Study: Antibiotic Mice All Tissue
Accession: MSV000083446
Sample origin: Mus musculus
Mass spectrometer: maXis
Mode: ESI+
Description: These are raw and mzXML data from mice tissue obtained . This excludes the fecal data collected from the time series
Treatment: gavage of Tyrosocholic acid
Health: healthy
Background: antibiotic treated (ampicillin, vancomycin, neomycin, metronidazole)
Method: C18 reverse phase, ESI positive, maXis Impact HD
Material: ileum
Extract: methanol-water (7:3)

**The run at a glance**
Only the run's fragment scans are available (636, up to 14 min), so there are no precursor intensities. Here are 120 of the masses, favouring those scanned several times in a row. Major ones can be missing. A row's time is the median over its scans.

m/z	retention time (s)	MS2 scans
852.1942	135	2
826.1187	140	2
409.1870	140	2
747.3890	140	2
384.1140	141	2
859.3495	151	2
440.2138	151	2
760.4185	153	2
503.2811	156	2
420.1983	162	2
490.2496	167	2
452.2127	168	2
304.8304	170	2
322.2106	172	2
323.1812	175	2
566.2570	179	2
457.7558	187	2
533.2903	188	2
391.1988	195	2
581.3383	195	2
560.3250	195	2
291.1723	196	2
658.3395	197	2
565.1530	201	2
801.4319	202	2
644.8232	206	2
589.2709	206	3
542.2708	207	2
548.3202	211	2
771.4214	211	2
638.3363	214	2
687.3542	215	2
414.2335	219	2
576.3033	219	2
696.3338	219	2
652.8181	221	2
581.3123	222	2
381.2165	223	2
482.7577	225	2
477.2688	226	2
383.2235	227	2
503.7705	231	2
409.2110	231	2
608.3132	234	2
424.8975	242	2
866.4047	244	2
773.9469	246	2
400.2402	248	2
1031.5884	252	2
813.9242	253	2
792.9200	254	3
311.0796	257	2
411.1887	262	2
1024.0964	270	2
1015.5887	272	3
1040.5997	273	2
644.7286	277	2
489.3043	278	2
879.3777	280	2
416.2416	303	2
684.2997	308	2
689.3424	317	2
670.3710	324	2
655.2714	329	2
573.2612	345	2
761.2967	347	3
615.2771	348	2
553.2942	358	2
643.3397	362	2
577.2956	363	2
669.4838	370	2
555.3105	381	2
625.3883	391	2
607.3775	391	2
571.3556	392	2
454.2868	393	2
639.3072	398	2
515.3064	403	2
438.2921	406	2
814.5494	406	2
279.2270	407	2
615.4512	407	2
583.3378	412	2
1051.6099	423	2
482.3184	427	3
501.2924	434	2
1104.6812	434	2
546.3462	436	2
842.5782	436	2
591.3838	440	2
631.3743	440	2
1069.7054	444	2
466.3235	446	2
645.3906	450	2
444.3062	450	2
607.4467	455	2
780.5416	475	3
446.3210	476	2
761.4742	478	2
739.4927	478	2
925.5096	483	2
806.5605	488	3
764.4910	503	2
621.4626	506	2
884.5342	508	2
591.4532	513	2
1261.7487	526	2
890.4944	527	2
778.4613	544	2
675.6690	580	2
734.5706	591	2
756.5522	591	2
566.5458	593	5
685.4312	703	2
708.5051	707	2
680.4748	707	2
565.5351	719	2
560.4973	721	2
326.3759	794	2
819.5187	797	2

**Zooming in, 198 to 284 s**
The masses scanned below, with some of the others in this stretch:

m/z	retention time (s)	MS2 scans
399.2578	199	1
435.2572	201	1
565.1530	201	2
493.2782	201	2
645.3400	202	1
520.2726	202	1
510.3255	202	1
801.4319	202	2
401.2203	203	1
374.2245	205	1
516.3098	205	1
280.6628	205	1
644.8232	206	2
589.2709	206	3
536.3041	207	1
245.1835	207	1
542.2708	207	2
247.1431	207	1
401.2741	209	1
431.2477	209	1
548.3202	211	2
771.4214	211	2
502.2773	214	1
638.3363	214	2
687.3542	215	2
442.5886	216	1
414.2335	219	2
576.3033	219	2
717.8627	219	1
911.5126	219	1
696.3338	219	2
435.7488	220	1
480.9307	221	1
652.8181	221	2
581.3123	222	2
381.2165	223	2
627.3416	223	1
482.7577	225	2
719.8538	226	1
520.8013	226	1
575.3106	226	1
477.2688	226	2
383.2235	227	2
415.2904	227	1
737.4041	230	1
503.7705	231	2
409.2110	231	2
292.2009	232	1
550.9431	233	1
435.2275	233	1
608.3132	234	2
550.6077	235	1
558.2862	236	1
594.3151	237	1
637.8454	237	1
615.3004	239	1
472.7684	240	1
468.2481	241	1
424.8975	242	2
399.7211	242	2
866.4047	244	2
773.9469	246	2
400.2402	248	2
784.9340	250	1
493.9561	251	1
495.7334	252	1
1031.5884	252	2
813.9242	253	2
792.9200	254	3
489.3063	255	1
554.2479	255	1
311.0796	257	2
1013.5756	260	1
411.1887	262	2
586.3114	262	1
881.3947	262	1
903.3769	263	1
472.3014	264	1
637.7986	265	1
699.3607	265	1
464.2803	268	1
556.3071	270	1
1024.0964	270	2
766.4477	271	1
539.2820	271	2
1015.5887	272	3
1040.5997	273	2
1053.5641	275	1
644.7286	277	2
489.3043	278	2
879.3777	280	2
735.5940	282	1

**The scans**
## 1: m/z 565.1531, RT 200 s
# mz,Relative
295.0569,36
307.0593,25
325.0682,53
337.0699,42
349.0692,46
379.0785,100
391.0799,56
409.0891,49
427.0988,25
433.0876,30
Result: Ion formula C26H29O14+; adduct and structure open. Estimated probability 1.00. Class: Flavonoids.
Peaks: 307.0593 = C18H11O5+ | 325.0682 = C18H13O6+ | 337.0699 = C19H13O6+ | 427.0988 = C22H19O9+ | 433.0876 = C24H17O8+

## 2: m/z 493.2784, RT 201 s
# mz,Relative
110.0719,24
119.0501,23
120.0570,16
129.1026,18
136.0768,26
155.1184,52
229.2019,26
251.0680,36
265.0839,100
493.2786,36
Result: Likely formula C28H36N4O4 ([M+H]+, ion C28H37N4O4+). A better scan would help confirm this. Estimated probability 0.87.
Ranked candidates for C28H36N4O4 [M+H]+: 0.22 O=C1C2c3cc(ccc3OC2c2ccc(O)cc2)C2CC(O)=NCCCN1CCCCNCCCN2 | 0.12 O=C1CC2NCCCNCCCCN(CCCN1)C(=O)C=Cc1ccc(O)c(c1)Oc1ccc2cc1 | 0.12 O=C1CC2NCCCNCCCCN(CCCN1)C(=O)C1c3c(cccc32)OC1c1ccc(O)cc1 | 0.54 something else
Peaks: 110.0719 = C5H8N3+ | 119.0501 = C8H7O+ | 120.0570 = C8H8O+• | 129.1026 = C6H13N2O+ | 155.1184 = C8H15N2O+ | 229.2019 = C11H25N4O+ | 493.2786 = C28H37N4O4+ (precursor)

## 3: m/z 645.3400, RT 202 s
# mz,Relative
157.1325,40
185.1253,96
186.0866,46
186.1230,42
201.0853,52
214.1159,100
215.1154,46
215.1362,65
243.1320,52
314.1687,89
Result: Tentative composition C28H49N6O11+. A better scan would help confirm this. Estimated probability 0.68.
Peaks: 157.1325 = C8H17N2O+ | 186.0866 = C7H12N3O3+ | 186.1230 = C8H16N3O2+ | 214.1159 = C7H14N6O2+•

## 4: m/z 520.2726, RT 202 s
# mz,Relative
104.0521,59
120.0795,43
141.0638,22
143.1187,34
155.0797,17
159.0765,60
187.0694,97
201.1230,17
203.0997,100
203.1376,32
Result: Tentative composition C25H38N5O7+. A better scan would help confirm this. Estimated probability 0.59.
Peaks: 143.1187 = C7H15N2O+ | 155.0797 = C5H9N5O+• | 159.0765 = C6H11N2O3+ | 187.0694 = C5H9N5O3+• | 201.1230 = C9H17N2O3+ | 203.1376 = C9H19N2O3+

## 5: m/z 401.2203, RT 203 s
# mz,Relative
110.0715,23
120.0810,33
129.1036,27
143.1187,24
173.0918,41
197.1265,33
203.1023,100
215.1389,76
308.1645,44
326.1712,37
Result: Low-mass fragments fit 143.1187 C7H15N2O+.

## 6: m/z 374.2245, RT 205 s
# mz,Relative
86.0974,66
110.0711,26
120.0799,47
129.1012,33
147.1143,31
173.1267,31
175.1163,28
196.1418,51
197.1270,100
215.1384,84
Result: Tentative composition C17H32N3O6+. Estimated probability 0.65.
Peaks: 86.0974 = C5H12N+ | 110.0711 = C5H8N3+ | 129.1012 = C6H13N2O+ | 173.1267 = C8H17N2O2+ | 197.1270 = C10H17N2O2+ | 215.1384 = C10H19N2O3+

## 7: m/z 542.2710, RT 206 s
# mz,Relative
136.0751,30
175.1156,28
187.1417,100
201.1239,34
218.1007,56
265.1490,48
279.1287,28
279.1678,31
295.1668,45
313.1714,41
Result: Likely formula C25H39N3O10 ([M+H]+, ion C25H40N3O10+). A better scan would help confirm this. Estimated probability 0.88.
Ranked candidates for C25H39N3O10 [M+H]+: 0.15 CC(C)CC(NC(=O)C(NCC(=O)C(O)C(O)C(O)CO)C(C)O)C(=O)NC(Cc1ccccc1)C(=O)O (in silico) | 0.85 something else
Peaks: 136.0751 = C8H10NO+ | 201.1239 = C9H17N2O3+ | 218.1007 = C9H16NO5+

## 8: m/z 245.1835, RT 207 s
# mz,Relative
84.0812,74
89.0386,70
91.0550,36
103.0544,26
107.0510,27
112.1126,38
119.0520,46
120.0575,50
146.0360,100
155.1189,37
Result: Tentative composition C12H25N2O3+. The call may need more than this one scan. Some main peaks are unassigned, so the spectrum may be mixed.

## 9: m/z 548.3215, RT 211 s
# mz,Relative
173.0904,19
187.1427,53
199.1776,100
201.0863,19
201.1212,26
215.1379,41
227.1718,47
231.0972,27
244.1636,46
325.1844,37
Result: Tentative composition C27H50NO8S+. The call may need more than this one scan. Some main peaks are unassigned, so the spectrum may be mixed.

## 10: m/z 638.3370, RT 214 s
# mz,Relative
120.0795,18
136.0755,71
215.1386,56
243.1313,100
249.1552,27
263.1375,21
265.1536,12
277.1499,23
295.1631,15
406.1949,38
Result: Likely formula C30H47N5O10 ([M+H]+, ion C30H48N5O10+). Estimated probability 0.93.
Peaks: 136.0755 = C8H10NO+ | 215.1386 = C10H19N2O3+ | 243.1313 = C9H17N5O3+• | 249.1552 = C9H21N4O4+ | 263.1375 = C14H19N2O3+ | 265.1536 = C14H21N2O3+ | 277.1499 = C10H21N4O5+

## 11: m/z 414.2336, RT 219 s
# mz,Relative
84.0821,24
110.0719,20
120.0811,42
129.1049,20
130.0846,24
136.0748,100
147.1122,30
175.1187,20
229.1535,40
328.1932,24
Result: Low-mass fragments fit 147.1122 C6H15N2O2+.

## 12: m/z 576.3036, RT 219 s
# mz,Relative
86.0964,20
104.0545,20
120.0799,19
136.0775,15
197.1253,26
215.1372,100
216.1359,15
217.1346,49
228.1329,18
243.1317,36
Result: Likely formula C25H45N5O8S ([M+H]+, ion C25H46N5O8S+). A better scan would help confirm this. Estimated probability 0.91.
Peaks: 86.0964 = C5H12N+ | 197.1253 = C5H17N4O4+ | 228.1329 = C10H18N3O3+

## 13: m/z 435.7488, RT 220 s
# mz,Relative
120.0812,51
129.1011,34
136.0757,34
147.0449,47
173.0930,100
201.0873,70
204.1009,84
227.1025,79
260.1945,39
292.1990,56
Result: No annotation.

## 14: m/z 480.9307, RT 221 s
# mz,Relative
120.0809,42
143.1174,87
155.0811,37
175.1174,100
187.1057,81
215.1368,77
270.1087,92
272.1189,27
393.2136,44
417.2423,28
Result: Unassigned.

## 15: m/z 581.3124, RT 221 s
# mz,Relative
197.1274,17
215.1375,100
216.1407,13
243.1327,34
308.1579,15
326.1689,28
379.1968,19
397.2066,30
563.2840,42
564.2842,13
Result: Formula candidates: C32H45N4O4S+, score 0.13. Losses from the precursor: NH3 to 564.2842.

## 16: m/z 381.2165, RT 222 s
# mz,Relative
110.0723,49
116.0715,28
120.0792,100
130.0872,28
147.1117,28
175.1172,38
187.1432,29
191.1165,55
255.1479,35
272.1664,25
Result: Low-mass fragments fit 147.1117 C6H15N2O2+, 130.0872 C6H12NO2+, 116.0715 C5H10NO2+.

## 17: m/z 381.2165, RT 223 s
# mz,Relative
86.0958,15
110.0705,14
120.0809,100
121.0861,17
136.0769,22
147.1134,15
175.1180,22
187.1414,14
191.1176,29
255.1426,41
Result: Low-mass fragments fit 86.0958 C5H12N+.

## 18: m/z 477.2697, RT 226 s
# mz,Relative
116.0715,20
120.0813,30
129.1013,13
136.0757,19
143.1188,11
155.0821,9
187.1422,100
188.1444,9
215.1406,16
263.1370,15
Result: Likely formula C24H36N4O6 ([M+H]+, ion C24H37N4O6+). A better scan would help confirm this. Estimated probability 0.74.
Ranked candidates for C24H36N4O6 [M+H]+: 0.13 CCC(C)C(NC(=O)C(N)C(C)O)C(=O)NC(Cc1ccccc1)C(=O)N1CCCC1C(=O)O (in silico) | 0.87 something else
Peaks: 116.0715 = C5H10NO2+ | 129.1013 = C6H13N2O+ | 136.0757 = C8H10NO+ | 143.1188 = C7H15N2O+ | 155.0821 = C7H11N2O2+ | 187.1422 = C9H19N2O2+ | 215.1406 = C13H17N3+• | 263.1370 = C14H19N2O3+

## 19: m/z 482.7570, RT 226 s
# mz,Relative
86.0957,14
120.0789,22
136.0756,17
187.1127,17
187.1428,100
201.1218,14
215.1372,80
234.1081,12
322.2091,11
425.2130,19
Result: Low-mass fragments fit 86.0957 C5H12N+.

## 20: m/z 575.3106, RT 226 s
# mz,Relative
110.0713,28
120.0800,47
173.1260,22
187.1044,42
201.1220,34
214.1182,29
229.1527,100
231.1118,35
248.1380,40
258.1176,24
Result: Unknown.

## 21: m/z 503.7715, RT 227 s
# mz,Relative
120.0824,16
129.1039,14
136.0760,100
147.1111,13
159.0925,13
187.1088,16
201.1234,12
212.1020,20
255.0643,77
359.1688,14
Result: Low-mass fragments fit 136.0760 C8H10NO+. Possible markers: 136.0760 (tyrosine immonium).

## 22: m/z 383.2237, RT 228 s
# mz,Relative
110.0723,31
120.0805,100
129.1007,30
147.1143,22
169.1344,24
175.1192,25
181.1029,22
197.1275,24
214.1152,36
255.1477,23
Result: Low-mass fragments fit 169.1344 C9H17N2O+.

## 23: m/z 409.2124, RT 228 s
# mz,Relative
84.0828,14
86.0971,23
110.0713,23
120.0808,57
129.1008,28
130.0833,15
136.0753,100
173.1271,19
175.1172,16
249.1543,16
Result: Low-mass fragments fit 86.0971 C5H12N+. Possible markers: 86.0971 (leucine or isoleucine immonium).

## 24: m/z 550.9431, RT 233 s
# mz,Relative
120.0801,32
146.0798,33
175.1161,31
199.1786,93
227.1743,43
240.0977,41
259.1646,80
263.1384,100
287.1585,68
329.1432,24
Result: Low-mass fragments fit 146.0798 C6H12NO3+.

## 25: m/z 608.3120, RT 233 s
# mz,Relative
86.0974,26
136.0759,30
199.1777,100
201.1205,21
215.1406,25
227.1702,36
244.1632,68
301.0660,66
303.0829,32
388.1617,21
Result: Low-mass fragments fit 86.0974 C5H12N+. Possible markers: 86.0974 (leucine or isoleucine immonium).

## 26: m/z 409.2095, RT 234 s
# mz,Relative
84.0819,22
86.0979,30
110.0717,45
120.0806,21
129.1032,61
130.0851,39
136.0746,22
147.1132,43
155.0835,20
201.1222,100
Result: Low-mass fragments fit 129.1032 C6H13N2O+.

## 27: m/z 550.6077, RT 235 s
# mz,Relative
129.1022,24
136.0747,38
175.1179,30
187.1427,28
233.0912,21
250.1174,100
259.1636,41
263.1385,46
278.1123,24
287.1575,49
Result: No confident match or formula.

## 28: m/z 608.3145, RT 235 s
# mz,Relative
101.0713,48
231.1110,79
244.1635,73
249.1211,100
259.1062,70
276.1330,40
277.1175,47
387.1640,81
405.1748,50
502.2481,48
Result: Low-mass fragments fit 101.0713 C4H9N2O+.

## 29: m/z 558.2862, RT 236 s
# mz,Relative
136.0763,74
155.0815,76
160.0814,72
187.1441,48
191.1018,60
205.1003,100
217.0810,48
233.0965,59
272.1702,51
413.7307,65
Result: Low-mass fragments fit 136.0763 C8H10NO+. Possible markers: 136.0763 (tyrosine immonium).

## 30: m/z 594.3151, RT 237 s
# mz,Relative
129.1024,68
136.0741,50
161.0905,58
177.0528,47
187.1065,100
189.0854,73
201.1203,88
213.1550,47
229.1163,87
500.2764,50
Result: Low-mass fragments fit 161.0905 C6H13N2O3+.

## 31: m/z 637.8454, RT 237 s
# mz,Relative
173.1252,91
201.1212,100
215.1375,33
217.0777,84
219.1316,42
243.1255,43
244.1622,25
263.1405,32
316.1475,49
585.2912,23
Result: No confident match or formula.

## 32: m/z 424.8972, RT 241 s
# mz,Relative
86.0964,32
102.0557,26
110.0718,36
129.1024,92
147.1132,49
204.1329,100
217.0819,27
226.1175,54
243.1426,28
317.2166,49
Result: Low-mass fragments fit 102.0557 C4H8NO2+, 86.0964 C5H12N+.

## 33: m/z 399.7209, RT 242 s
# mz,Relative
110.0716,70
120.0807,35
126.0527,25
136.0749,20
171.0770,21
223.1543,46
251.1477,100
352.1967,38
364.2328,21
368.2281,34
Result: Unknown.

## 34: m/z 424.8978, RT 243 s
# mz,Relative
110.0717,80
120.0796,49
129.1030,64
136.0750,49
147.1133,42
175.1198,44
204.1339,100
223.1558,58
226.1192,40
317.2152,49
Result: Low-mass fragments fit 129.1030 C6H13N2O+.

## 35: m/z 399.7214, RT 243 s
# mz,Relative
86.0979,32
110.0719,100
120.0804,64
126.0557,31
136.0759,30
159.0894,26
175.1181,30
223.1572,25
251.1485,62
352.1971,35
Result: Low-mass fragments fit 126.0557 C6H8NO2+.

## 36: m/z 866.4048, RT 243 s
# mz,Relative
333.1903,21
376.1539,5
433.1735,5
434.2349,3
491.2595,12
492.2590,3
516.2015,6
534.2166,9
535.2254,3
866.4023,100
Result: Tentative composition C41H56N9O12+. Estimated probability 0.64.

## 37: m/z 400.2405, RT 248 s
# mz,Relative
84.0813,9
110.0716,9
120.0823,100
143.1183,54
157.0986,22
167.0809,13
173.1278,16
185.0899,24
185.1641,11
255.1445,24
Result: Low-mass fragments fit 143.1183 C7H15N2O+, 84.0813 C5H10N+.

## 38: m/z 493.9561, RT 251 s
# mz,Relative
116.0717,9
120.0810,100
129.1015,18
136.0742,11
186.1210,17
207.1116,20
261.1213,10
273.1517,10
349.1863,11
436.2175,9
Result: No annotation.

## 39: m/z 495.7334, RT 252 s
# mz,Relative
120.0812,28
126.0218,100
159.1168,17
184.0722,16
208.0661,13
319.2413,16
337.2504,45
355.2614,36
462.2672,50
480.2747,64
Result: Low-mass fragments fit 159.1168 C12H15+.

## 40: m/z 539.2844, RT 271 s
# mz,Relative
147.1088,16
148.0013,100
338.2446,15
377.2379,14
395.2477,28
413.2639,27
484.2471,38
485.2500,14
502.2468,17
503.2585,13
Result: Tentatively Taurocholic acid, CC(CCC(=O)NCCS(=O)(=O)O)C1CCC2C3C(O)CC4CC(O)CCC4(C)C3CC(O)C12C or a related isomer (C26H45NO7S, [M+Na]+). What was isolated is the M+1 isotope of that ion. Estimated probability 0.54.

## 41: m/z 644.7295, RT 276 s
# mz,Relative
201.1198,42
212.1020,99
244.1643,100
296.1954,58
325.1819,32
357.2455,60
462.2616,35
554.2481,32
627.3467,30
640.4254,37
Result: No confident match or formula.

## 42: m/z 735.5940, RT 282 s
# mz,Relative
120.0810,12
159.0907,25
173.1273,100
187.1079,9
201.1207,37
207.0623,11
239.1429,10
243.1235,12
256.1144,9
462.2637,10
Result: No annotation.

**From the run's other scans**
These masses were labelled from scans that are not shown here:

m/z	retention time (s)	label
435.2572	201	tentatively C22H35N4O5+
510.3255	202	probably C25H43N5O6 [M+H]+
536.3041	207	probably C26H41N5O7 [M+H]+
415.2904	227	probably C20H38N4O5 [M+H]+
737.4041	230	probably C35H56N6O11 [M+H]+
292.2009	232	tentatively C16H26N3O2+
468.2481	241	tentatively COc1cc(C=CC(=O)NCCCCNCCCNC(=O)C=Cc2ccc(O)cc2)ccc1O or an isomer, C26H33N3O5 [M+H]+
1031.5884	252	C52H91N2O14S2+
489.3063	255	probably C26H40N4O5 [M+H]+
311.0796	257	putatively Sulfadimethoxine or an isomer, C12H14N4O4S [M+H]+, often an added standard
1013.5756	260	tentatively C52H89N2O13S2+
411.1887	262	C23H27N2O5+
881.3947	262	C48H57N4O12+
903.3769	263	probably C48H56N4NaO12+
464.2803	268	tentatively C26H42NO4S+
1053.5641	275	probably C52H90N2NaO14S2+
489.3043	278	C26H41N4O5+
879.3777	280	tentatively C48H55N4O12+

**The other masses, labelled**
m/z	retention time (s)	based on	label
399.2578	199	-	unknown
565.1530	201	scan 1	C26H29O14+
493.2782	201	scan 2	probably C28H36N4O4 [M+H]+
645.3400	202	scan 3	tentatively C28H49N6O11+
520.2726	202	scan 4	tentatively C25H38N5O7+
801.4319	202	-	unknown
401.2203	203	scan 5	unknown
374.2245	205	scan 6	tentatively C17H32N3O6+
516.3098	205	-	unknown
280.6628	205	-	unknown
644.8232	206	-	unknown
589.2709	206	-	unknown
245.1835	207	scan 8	tentatively C12H25N2O3+ (the spectrum may be mixed)
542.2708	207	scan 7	probably C25H39N3O10 [M+H]+
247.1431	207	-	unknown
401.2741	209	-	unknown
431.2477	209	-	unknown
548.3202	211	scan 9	tentatively C27H50NO8S+ (the spectrum may be mixed)
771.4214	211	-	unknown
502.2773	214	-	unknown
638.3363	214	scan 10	probably C30H47N5O10 [M+H]+
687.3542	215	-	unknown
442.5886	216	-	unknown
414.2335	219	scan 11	unknown
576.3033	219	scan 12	probably C25H45N5O8S [M+H]+
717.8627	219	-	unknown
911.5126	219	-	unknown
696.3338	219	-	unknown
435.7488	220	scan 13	unknown
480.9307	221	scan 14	unknown
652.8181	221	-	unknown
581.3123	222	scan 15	unknown
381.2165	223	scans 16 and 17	unknown
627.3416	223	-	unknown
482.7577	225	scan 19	unknown
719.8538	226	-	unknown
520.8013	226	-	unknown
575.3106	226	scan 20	unknown
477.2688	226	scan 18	probably C24H36N4O6 [M+H]+
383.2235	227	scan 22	unknown
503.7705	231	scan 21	unknown
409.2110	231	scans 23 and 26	unknown
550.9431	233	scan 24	unknown
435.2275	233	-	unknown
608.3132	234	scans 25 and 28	unknown
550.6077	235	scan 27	unknown
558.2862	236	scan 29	unknown
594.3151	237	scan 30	unknown
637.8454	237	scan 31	unknown
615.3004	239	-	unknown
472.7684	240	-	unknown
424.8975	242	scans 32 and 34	unknown
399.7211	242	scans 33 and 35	unknown
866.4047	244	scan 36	tentatively C41H56N9O12+
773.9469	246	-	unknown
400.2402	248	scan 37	unknown
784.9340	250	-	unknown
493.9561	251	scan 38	unknown
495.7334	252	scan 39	unknown
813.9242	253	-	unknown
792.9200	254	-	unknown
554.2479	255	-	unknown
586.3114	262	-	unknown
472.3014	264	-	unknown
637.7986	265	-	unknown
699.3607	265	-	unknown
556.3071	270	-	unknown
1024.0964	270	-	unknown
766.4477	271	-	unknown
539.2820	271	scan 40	perhaps an isotope peak of C26H45NNaO7S+
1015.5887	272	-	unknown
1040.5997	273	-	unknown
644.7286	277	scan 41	unknown
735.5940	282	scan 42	unknown